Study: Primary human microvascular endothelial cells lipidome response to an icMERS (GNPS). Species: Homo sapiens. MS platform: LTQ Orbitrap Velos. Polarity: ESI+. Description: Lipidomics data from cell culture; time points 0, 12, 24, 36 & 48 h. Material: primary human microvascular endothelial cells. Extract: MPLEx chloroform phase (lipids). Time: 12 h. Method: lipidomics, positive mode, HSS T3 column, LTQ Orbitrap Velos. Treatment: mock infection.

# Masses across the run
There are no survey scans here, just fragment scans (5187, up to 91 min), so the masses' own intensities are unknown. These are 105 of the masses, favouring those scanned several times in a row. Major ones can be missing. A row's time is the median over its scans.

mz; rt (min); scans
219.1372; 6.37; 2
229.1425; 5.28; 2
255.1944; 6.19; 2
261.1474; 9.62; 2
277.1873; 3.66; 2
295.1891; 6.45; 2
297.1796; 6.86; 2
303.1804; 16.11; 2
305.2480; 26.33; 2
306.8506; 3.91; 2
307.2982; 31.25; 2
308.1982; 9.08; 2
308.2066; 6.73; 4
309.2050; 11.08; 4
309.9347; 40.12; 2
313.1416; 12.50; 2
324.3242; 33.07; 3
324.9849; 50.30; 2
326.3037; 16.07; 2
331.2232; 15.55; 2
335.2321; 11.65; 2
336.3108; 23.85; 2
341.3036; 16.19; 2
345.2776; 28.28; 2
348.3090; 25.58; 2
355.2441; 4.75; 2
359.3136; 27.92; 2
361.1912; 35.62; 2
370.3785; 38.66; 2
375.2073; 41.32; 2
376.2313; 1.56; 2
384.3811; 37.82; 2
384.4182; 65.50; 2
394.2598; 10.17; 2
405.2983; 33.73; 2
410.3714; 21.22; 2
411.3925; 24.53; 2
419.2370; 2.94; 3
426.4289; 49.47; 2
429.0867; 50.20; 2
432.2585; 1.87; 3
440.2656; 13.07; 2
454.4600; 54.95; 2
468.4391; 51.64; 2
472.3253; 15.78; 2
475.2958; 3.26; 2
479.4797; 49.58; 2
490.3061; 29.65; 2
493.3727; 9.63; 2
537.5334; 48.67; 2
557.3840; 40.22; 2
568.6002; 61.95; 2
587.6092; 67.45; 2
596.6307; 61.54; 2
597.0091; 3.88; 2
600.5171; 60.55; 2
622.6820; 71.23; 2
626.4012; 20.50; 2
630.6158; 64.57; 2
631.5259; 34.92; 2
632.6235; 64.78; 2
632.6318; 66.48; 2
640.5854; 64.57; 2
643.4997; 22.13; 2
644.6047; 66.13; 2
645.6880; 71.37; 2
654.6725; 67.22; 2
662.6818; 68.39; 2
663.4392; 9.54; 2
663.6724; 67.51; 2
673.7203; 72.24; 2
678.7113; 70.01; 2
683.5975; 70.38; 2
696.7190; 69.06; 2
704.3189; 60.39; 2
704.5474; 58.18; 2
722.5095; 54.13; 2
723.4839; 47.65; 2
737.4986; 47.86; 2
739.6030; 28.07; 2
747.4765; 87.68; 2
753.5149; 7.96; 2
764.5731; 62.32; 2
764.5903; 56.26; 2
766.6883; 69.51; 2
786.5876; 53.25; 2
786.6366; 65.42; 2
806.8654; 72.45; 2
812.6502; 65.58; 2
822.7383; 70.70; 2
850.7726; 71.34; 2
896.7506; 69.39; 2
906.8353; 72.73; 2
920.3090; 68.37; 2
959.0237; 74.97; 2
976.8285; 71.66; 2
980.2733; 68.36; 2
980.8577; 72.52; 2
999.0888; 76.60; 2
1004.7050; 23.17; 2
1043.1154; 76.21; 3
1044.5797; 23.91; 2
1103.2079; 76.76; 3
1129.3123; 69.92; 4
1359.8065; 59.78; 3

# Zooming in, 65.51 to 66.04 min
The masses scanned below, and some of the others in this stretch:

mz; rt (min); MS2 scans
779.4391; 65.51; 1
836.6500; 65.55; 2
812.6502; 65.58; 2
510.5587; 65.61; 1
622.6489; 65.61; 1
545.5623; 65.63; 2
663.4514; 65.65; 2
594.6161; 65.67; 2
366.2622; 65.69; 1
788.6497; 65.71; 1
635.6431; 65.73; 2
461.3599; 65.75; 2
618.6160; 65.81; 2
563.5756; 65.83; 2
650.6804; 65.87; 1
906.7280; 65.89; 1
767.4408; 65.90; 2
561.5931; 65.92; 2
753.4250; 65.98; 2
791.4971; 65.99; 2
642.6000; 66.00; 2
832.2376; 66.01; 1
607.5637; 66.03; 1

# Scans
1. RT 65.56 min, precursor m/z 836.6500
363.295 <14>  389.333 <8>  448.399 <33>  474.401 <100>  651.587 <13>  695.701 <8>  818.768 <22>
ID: Ion formula probably C49H91NO7P+. A better scan would help confirm this.

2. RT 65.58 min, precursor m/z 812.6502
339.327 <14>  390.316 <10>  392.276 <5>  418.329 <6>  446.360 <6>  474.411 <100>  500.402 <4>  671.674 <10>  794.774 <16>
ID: Composition C47H91NO7P+; not identified further. A better scan would help confirm this.

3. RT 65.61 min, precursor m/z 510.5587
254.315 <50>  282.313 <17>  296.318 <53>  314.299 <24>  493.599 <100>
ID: Composition C34H72NO+; not identified further. A better scan would help confirm this.

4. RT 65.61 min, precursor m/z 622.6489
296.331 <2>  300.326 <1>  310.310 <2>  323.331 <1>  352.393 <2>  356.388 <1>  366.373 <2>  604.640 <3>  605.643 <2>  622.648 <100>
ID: Fragment formulas: 604.640 C41H82NO+, 366.373 C24H48NO+, 352.393 C24H50N+, 323.331 C22H43O+, 310.310 C20H40NO+, 296.331 C20H42N+. Composition C41H84NO2+; not identified further. (p = 0.94)

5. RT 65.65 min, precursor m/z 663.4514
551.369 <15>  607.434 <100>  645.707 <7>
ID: Composition C42H64O4P+; not identified further. A better scan would help confirm this. Much of the strong signal is not assigned to this ion.

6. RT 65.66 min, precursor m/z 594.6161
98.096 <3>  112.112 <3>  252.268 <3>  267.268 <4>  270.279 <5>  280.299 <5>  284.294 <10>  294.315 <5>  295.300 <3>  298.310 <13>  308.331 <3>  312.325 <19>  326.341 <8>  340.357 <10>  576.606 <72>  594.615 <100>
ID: Peaks explained: 576.606 C39H78NO+, 312.325 C20H42NO+. C39H80NO2+; most likely C39H79NO2 as [M+H]+. No structure assigned. (p = 0.88)

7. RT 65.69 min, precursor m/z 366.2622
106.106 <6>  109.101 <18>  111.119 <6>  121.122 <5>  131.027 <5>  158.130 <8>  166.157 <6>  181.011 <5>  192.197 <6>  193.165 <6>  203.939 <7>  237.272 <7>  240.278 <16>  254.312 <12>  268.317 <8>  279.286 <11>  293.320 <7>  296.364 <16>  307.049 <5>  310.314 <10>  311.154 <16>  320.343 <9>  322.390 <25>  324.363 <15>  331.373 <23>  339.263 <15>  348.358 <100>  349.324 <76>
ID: Ion formula probably C21H36NO4+.

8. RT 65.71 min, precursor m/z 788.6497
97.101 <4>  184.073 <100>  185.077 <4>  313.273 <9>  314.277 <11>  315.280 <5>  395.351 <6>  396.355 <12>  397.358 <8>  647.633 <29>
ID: Composition C45H91NO7P+; not identified further. (p = 0.97) Class: Glycerophospholipids.

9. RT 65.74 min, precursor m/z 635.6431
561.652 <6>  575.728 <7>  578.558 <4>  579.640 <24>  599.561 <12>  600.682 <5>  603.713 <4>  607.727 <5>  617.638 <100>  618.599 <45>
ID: Reads as inorganic or metal-containing ion. (p = 0.65)

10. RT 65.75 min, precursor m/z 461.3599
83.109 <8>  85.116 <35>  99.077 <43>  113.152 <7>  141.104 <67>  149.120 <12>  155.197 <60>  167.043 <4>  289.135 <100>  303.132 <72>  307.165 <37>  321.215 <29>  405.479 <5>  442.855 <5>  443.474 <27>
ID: Composition C29H49O4+; not identified further. A better scan would help confirm this. Much of the strong signal is not assigned to this ion.

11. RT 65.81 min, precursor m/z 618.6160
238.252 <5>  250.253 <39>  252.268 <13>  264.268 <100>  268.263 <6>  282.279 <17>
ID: Fragment formulas: 282.279 C18H36NO+, 264.268 C18H34N+, 252.268 C17H34N+, 250.253 C17H32N+. Cer 41:1;O2, C41H81NO3, [M+H-H2O]+; ceramide by its class-specific fragments. Sum composition; the individual chains are not resolved.

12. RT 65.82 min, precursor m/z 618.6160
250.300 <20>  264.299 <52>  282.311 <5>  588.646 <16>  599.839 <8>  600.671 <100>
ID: Composition C41H80NO2+; not identified further. A better scan would help confirm this. Much of the strong signal is not assigned to this ion.

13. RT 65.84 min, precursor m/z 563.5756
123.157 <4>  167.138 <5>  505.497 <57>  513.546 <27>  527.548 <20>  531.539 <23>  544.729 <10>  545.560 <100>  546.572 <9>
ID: Composition C38H75O2+; not identified further. A better scan would help confirm this.

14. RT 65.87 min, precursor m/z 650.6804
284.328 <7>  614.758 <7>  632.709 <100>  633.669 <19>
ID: Reads as inorganic or metal-containing ion. (p = 0.65)

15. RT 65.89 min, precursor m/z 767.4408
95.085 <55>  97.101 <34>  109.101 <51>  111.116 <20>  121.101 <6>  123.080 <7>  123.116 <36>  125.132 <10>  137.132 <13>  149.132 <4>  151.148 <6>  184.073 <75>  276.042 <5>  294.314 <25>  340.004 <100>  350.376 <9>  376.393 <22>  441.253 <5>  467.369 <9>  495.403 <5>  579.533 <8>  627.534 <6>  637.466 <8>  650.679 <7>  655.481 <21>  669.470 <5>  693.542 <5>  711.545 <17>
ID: Low-mass fragments fit 123.116 C9H15+, 111.116 C8H15+, 109.101 C8H13+, 97.101 C7H13+, 95.085 C7H11+. No confident formula. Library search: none.

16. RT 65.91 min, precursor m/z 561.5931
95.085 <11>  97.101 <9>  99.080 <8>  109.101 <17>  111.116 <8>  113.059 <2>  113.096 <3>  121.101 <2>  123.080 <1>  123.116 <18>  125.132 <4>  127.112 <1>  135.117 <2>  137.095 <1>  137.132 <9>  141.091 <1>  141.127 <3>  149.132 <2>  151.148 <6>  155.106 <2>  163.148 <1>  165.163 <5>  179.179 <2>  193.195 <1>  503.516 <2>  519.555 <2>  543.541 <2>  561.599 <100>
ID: Low-mass fragments fit 137.132 C10H17+, 123.116 C9H15+, 109.101 C8H13+, 97.101 C7H13+, 95.085 C7H11+. Ranked ion formulas (unconfirmed): C39H77O+, score 0.35. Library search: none.

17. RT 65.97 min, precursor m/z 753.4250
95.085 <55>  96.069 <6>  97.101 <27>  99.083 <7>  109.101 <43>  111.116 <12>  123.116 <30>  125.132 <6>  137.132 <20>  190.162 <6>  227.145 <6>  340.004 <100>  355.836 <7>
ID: Low-mass fragments fit 137.132 C10H17+, 123.116 C9H15+, 109.101 C8H13+, 97.101 C7H13+, 95.085 C7H11+. No confident formula. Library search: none.

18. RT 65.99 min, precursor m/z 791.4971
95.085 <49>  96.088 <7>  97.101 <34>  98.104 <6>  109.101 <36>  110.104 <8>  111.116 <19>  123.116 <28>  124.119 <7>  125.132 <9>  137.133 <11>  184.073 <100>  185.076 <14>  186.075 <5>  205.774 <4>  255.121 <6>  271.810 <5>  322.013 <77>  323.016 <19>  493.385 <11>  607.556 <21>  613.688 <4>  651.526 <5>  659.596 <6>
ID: Low-mass fragments fit 123.116 C9H15+, 111.116 C8H15+, 109.101 C8H13+, 97.101 C7H13+, 95.085 C7H11+. No confident formula. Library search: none.

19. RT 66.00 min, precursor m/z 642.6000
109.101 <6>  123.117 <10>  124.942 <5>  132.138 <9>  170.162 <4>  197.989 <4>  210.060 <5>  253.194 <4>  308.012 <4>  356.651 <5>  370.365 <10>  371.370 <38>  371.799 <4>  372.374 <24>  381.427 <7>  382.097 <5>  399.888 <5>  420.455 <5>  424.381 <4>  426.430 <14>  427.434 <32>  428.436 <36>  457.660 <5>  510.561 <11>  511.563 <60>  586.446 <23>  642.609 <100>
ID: Low-mass fragments fit 132.138 C7H18NO+, 109.101 C8H13+. No confident formula. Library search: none.

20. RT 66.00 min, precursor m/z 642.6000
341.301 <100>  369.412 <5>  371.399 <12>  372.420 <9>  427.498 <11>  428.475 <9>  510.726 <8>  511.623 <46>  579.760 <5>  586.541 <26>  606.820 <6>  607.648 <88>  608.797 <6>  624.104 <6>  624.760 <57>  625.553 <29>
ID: Ion formula probably C39H80NO5+. Much of the strong signal is not assigned to this ion.

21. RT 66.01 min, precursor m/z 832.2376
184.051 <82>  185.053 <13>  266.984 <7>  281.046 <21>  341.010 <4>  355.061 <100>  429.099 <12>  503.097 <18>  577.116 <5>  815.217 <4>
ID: Reads as siloxane background ion. A better scan would help confirm this. (p = 0.93)

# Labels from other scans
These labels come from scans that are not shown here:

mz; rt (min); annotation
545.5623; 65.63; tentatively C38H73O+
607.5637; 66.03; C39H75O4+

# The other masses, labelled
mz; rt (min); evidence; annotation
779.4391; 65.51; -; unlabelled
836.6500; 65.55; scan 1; tentatively C49H91NO7P+
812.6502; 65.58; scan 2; probably C47H91NO7P+
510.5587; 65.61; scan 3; probably C34H72NO+
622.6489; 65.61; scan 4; C41H84NO2+
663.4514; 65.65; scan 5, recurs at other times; probably C42H64O4P+ (the spectrum may be mixed) (perhaps background, or a peak's tail)
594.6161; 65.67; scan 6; probably C39H79NO2 [M+H]+
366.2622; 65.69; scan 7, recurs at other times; tentatively C21H36NO4+ (perhaps background, or a peak's tail)
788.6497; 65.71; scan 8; C45H91NO7P+
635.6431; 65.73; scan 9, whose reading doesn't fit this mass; unlabelled
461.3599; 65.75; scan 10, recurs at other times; probably C29H49O4+ (the spectrum may be mixed) (perhaps background, or a peak's tail)
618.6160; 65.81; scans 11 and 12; Cer 41:1;O2, C41H81NO3 [M+H-H2O]+
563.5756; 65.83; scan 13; probably C38H75O2+
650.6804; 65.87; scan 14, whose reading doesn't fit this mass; unlabelled
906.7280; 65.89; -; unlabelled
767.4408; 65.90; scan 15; unlabelled
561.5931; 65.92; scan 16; unlabelled
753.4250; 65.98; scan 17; unlabelled
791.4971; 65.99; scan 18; unlabelled
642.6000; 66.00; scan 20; tentatively C39H80NO5+ (the spectrum may be mixed)
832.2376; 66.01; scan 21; probably a siloxane background ion